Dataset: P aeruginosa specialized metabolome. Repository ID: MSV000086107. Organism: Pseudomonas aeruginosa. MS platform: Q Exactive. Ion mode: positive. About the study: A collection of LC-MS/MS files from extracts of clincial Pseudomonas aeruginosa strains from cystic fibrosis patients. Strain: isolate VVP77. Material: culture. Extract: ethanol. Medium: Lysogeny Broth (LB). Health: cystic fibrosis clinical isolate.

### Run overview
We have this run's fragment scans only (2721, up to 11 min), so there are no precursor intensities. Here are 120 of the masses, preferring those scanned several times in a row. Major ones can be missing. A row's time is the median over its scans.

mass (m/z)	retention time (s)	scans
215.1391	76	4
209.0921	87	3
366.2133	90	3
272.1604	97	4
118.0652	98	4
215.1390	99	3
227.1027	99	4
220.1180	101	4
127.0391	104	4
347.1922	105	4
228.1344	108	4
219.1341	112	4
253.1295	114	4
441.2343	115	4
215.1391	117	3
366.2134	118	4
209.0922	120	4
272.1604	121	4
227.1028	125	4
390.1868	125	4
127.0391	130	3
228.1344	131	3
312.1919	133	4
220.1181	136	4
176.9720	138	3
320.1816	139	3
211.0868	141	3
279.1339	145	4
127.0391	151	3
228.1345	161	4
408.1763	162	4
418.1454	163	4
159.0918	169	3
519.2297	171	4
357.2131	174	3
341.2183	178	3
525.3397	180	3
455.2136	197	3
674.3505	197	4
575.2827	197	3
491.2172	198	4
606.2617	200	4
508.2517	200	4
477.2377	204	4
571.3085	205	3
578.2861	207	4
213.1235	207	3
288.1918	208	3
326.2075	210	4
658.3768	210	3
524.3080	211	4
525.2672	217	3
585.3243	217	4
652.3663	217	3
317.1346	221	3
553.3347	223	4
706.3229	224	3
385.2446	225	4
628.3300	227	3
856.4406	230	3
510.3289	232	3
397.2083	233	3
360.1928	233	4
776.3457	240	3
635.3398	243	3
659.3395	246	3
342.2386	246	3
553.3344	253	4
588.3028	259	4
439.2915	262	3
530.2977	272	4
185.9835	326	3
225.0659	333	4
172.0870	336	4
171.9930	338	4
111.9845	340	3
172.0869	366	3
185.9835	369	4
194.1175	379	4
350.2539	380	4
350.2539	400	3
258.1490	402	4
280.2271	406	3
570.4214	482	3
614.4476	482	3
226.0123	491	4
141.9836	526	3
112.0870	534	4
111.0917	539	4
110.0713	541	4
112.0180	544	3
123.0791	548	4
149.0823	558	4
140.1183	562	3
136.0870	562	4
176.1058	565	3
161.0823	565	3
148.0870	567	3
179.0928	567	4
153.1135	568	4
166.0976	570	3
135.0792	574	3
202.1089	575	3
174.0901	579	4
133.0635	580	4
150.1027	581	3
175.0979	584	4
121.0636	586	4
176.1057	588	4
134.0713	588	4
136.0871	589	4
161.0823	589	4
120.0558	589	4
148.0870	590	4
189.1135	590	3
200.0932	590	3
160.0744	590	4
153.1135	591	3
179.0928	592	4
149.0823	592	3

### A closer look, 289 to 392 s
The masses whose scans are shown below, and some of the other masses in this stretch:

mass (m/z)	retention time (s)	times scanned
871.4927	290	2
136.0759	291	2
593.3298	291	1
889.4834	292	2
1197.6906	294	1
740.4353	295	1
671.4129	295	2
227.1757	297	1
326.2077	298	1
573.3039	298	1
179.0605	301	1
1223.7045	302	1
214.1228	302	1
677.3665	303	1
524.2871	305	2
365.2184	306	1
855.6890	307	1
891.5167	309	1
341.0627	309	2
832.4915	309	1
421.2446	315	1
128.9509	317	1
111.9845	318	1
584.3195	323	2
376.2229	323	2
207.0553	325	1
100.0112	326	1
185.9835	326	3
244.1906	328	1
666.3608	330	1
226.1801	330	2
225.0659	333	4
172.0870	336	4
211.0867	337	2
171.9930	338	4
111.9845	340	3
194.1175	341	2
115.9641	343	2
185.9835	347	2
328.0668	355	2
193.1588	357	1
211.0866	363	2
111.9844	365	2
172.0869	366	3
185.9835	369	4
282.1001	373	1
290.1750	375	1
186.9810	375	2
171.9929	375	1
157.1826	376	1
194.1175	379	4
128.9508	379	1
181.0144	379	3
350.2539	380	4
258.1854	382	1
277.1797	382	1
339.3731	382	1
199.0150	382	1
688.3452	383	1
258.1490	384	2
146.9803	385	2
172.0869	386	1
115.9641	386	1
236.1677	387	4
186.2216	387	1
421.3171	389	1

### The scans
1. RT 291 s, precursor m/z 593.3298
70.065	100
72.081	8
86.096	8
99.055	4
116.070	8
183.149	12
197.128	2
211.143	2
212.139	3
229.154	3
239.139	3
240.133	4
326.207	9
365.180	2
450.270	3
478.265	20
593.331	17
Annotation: Likely formula C28H44N6O8 ([M+H]+, ion C28H45N6O8+). Likely class: Polypeptides.
Peak formulas, by exact mass:
- m/z 70.065 C4H8N+
- m/z 72.081 C4H10N+
- m/z 86.096 C5H12N+
- m/z 99.055 C4H7N2O+
- m/z 116.070 C5H10NO2+
- m/z 183.149 C10H19N2O+
- m/z 240.133 C11H18N3O3+
- m/z 326.207 C16H28N3O4+
- m/z 478.265 C23H36N5O6+
- m/z 593.331 precursor

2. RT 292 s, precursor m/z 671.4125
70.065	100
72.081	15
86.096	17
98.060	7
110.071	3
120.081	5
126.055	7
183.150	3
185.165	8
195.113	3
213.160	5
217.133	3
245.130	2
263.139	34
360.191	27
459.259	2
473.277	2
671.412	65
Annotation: Likely formula C35H54N6O7 ([M+H]+, ion C35H55N6O7+). Likely class: Polypeptides.
Peak formulas, by exact mass:
- m/z 70.065 C4H8N+
- m/z 72.081 C4H10N+
- m/z 86.096 C5H12N+
- m/z 98.060 C5H8NO+
- m/z 120.081 C8H10N+
- m/z 126.055 C6H8NO2+
- m/z 185.165 C10H21N2O+
- m/z 213.160 C11H21N2O2+
- m/z 263.139 C14H19N2O3+
- m/z 360.191 C19H26N3O4+
- m/z 671.412 precursor

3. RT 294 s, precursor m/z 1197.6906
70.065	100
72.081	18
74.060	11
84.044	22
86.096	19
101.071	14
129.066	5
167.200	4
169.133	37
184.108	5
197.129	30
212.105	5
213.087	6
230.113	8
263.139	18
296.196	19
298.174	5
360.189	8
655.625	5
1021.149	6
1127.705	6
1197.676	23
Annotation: By mass alone: 169.133 C9H17N2O+, 129.066 C5H9N2O2+, 101.071 C4H9N2O+, 86.096 C5H12N+, 84.044 C4H6NO+, 74.060 C3H8NO+, 72.081 C4H10N+, 70.065 C4H8N+.

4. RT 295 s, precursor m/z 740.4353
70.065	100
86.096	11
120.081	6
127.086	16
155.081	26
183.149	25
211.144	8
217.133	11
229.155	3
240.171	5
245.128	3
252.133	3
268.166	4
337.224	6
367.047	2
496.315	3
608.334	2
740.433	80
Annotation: Likely formula C38H57N7O8 ([M+H]+, ion C38H58N7O8+). Likely class: Polypeptides.
Peak formulas, by exact mass:
- m/z 70.065 C4H8N+
- m/z 86.096 C5H12N+
- m/z 120.081 C8H10N+
- m/z 127.086 C6H11N2O+
- m/z 155.081 C7H11N2O2+
- m/z 183.149 C10H19N2O+
- m/z 211.144 C11H19N2O2+
- m/z 217.133 C13H17N2O+
- m/z 240.171 C12H22N3O2+
- m/z 337.224 C17H29N4O3+
- m/z 740.433 precursor

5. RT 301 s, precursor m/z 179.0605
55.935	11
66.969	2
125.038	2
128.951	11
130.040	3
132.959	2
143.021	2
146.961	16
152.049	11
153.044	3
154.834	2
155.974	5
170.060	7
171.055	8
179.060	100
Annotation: Composition C12H7N2+; not identified further. May be an in-source fragment.

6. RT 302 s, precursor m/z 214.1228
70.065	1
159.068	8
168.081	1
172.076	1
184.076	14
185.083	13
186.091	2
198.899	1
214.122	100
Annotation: Level 4: C14H15NO | [M+H]+.
Peak formulas, by exact mass:
- m/z 70.065 C4H8N+
- m/z 159.068 C10H9NO+•
- m/z 168.081 C12H10N+ (C2H6O lost)
- m/z 172.076 C11H10NO+ (C3H6 lost)
- m/z 184.076 C12H10NO+ (C2H6 lost)
- m/z 185.083 C12H11NO+•
- m/z 186.091 C12H12NO+ (C2H4 lost)
- m/z 214.122 precursor

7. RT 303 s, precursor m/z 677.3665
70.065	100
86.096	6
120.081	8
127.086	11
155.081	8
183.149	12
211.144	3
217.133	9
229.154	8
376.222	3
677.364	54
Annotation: Likely formula C36H48N6O7 ([M+H]+, ion C36H49N6O7+).
Peak formulas, by exact mass:
- m/z 70.065 C4H8N+
- m/z 86.096 C5H12N+
- m/z 120.081 C8H10N+
- m/z 127.086 C6H11N2O+
- m/z 155.081 C7H11N2O2+
- m/z 183.149 C10H19N2O+
- m/z 217.133 C13H17N2O+
- m/z 229.154 C11H21N2O3+
- m/z 677.364 precursor

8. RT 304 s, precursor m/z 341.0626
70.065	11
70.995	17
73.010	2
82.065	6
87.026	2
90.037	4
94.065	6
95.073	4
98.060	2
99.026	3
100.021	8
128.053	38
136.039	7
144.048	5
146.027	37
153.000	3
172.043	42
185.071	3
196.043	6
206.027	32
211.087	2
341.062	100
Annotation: Likely formula C14H16N2O4S2 ([M+H]+, ion C14H17N2O4S2+). Likely class: Carboxylic acids and derivatives.
Peak formulas, by exact mass:
- m/z 70.065 C4H8N+
- m/z 70.995 C3H3S+
- m/z 73.010 C3H5S+
- m/z 82.065 C5H8N+
- m/z 87.026 C4H7S+
- m/z 90.037 C3H8NS+
- m/z 94.065 C6H8N+
- m/z 98.060 C5H8NO+
- m/z 99.026 C5H7S+
- m/z 100.021 C4H6NS+
- m/z 128.053 C6H10NS+
- m/z 136.039 C7H6NO2+
- m/z 144.048 C6H10NOS+
- m/z 146.027 C5H8NO2S+
- m/z 153.000 C7H5O2S+
- m/z 172.043 C7H10NO2S+
- m/z 185.071 C11H9N2O+
- m/z 196.043 C9H10NO2S+
- m/z 206.027 C10H8NO2S+
- m/z 211.087 C13H11N2O+
- m/z 341.062 precursor

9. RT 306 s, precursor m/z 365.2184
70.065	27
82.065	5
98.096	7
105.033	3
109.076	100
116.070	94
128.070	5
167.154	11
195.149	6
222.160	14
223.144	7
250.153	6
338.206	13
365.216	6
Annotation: Likely formula C18H28N4O4 ([M+H]+, ion C18H29N4O4+).
Peak formulas, by exact mass:
- m/z 70.065 C4H8N+
- m/z 82.065 C5H8N+
- m/z 98.096 C6H12N+
- m/z 109.076 C6H9N2+
- m/z 116.070 C5H10NO2+
- m/z 128.070 C6H10NO2+
- m/z 167.154 C10H19N2+
- m/z 195.149 C11H19N2O+
- m/z 222.160 C12H20N3O+
- m/z 223.144 C12H19N2O2+
- m/z 365.216 precursor

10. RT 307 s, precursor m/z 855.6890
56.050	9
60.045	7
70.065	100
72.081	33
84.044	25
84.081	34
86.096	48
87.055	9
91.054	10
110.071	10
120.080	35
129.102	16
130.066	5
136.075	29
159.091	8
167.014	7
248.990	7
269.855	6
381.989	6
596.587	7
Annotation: By mass alone: 159.091 C10H11N2+, 136.075 C8H10NO+, 129.102 C6H13N2O+, 120.080 C8H10N+, 110.071 C5H8N3+, 91.054 C7H7+, 87.055 C3H7N2O+, 86.096 C5H12N+, 84.081 C5H10N+, 84.044 C4H6NO+, 72.081 C4H10N+, 70.065 C4H8N+, 60.045 C2H6NO+, 56.050 C3H6N+.

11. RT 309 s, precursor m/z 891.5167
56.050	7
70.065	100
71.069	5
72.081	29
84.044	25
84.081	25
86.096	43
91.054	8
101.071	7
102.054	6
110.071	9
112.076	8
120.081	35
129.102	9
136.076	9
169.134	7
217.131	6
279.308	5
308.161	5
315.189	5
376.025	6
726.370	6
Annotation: By mass alone: 169.134 C9H17N2O+, 136.076 C8H10NO+, 129.102 C6H13N2O+, 120.081 C8H10N+, 112.076 C6H10NO+, 110.071 C5H8N3+, 102.054 C4H8NO2+, 101.071 C4H9N2O+, 91.054 C7H7+, 86.096 C5H12N+, 84.081 C5H10N+, 84.044 C4H6NO+, 72.081 C4H10N+, 70.065 C4H8N+, 56.050 C3H6N+.

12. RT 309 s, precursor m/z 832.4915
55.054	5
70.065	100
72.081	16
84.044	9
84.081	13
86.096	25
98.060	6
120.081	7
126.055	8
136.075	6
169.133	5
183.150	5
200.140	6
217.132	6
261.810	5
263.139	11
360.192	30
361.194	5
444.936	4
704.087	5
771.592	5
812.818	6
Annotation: By mass alone: 136.075 C8H10NO+, 126.055 C6H8NO2+, 120.081 C8H10N+, 98.060 C5H8NO+, 86.096 C5H12N+, 84.081 C5H10N+, 84.044 C4H6NO+, 72.081 C4H10N+, 70.065 C4H8N+.

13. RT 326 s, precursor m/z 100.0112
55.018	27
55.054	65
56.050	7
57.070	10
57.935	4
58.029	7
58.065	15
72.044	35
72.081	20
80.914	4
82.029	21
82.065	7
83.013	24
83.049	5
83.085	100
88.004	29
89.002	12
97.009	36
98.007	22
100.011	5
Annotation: Not annotated.

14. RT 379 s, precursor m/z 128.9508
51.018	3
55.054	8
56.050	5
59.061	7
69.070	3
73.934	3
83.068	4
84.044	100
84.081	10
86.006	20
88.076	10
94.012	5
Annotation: Not annotated.

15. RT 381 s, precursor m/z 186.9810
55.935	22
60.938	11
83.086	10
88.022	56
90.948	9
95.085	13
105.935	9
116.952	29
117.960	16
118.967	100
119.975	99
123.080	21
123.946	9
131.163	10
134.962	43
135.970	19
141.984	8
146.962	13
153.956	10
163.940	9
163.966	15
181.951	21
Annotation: Reads as inorganic or metal-containing ion.

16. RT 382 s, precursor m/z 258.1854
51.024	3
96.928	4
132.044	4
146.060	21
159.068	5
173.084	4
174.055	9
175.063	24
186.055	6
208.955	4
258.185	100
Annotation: Likely formula C17H23NO ([M+H]+, ion C17H24NO+).

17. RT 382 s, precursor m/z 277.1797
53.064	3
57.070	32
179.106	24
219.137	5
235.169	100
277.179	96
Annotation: [M+H]+ of C17H24O3; a weak lead is (2,6-ditert-butyl-4-formylphenyl) acetate, CC(=O)Oc1c(C(C)(C)C)cc(C=O)cc1C(C)(C)C or something close to it.
Peak formulas, by exact mass:
- m/z 57.070 C4H9+
- m/z 179.106 C11H15O2+ (C6H10O lost)
- m/z 219.137 C14H19O2+ (C3H6O lost)
- m/z 235.169 C15H23O2+ (C2H2O lost)
- m/z 277.179 precursor
Ranked candidates for C17H24O3 [M+H]+:
- (2,6-ditert-butyl-4-formylphenyl) acetate, CC(=O)Oc1c(C(C)(C)C)cc(C=O)cc1C(C)(C)C (21%)
- (2,4-ditert-butyl-6-formylphenyl) acetate, CC(=O)Oc1c(C=O)cc(C(C)(C)C)cc1C(C)(C)C (5%)
- (3,6-ditert-butyl-2-formylphenyl) acetate, CC(=O)Oc1c(C(C)(C)C)ccc(C(C)(C)C)c1C=O (3%)
- CC(=O)OC=C1C=C(C(C)(C)C)C(=O)C(C(C)(C)C)=C1 (3%)
- none of these (68%)

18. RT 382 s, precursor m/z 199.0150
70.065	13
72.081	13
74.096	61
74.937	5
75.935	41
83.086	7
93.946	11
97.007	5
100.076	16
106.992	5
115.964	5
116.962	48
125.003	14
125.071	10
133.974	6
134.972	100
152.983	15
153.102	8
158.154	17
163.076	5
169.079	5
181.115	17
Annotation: No annotation.

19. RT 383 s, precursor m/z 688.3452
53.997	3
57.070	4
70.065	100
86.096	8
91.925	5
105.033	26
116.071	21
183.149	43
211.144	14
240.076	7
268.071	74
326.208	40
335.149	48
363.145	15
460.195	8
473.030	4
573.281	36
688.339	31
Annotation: Best ion formula, uncertain: C36H46N7O7+.
Peak formulas, by exact mass:
- m/z 57.070 C4H9+
- m/z 70.065 C4H8N+
- m/z 86.096 C5H12N+
- m/z 105.033 C7H5O+
- m/z 116.071 C5H10NO2+
- m/z 183.149 C10H19N2O+
- m/z 211.144 C11H19N2O2+
- m/z 240.076 C13H10N3O2+
- m/z 268.071 C14H10N3O3+
- m/z 573.281 C31H37N6O5+
- m/z 688.339 precursor

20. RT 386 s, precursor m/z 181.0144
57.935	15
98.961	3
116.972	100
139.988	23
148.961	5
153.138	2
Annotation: Reads as inorganic or metal-containing ion.

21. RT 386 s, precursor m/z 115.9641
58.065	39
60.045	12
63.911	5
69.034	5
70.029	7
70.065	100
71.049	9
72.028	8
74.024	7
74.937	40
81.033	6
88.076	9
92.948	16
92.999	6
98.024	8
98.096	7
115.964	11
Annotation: Unknown.

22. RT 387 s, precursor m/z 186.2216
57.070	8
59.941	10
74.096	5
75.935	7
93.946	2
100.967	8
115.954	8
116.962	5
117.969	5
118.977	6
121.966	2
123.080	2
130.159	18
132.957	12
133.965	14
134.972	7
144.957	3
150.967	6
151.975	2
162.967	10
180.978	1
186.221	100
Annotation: Composition C12H28N+; not identified further.

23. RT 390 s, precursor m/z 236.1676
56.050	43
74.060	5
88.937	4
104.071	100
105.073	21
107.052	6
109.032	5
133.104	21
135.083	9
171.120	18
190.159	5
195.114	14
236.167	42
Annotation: Candidate ion formulas, none certain: C11H26NO2S+, score 0.85. The first would be C11H25NO2S as [M+H]+. Under C11H26NO2S+: peaks explained: 171.120 C10H19S+, 135.083 C6H15OS+, 133.104 C7H17S+, 109.032 C3H9O2S+, 107.052 C4H11OS+, 104.071 C4H10NO2+, 74.060 C3H8NO+, 56.050 C3H6N+.

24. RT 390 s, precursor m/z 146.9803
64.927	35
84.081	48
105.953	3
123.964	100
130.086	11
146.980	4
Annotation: Reads as inorganic or metal-containing ion.

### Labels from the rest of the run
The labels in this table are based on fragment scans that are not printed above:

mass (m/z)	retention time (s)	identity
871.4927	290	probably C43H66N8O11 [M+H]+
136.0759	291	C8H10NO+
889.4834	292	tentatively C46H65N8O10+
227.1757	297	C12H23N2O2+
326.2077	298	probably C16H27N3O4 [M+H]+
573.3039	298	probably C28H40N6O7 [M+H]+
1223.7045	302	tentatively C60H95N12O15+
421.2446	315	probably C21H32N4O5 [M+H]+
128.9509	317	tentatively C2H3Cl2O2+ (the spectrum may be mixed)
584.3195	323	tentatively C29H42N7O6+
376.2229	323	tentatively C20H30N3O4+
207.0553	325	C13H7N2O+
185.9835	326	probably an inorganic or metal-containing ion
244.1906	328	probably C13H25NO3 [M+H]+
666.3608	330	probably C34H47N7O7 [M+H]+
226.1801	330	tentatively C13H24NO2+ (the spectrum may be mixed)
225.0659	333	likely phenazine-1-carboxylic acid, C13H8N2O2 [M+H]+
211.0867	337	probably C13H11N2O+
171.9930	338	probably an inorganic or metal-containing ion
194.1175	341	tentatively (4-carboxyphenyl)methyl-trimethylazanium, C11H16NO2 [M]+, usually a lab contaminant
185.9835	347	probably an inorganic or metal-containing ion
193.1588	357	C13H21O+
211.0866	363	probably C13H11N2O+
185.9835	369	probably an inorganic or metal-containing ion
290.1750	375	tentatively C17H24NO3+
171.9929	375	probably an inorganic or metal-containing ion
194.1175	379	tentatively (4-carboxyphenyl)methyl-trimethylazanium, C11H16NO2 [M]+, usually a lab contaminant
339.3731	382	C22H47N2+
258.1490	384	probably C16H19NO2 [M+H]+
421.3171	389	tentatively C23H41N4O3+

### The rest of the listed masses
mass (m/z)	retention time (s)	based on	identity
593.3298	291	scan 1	probably C28H44N6O8 [M+H]+
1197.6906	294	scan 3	not assigned
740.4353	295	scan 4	probably C38H57N7O8 [M+H]+
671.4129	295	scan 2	probably C35H54N6O7 [M+H]+
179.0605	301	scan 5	probably C12H7N2+
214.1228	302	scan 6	probably C14H15NO [M+H]+
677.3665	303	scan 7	probably C36H48N6O7 [M+H]+
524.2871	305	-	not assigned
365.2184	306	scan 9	probably C18H28N4O4 [M+H]+
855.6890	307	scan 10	not assigned
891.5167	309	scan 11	not assigned
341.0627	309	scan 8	probably C14H16N2O4S2 [M+H]+
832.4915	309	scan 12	not assigned
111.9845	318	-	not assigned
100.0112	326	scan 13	not assigned
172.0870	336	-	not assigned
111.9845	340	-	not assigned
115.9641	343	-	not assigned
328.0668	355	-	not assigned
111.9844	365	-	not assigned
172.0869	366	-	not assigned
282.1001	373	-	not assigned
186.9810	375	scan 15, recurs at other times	probably an inorganic or metal-containing ion (perhaps background, or a peak's tail)
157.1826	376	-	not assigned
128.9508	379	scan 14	not assigned
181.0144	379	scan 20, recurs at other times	probably an inorganic or metal-containing ion (perhaps background, or a peak's tail)
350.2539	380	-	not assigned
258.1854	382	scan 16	probably C17H23NO [M+H]+
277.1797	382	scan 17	tentatively (2,6-ditert-butyl-4-formylphenyl) acetate or an isomer, C17H24O3 [M+H]+, usually a lab contaminant
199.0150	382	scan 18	not assigned
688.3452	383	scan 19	tentatively C36H46N7O7+
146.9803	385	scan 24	probably an inorganic or metal-containing ion
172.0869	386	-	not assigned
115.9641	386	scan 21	not assigned
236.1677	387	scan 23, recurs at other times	not assigned (perhaps background, or a peak's tail)
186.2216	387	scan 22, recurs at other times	probably C12H28N+ (perhaps background, or a peak's tail)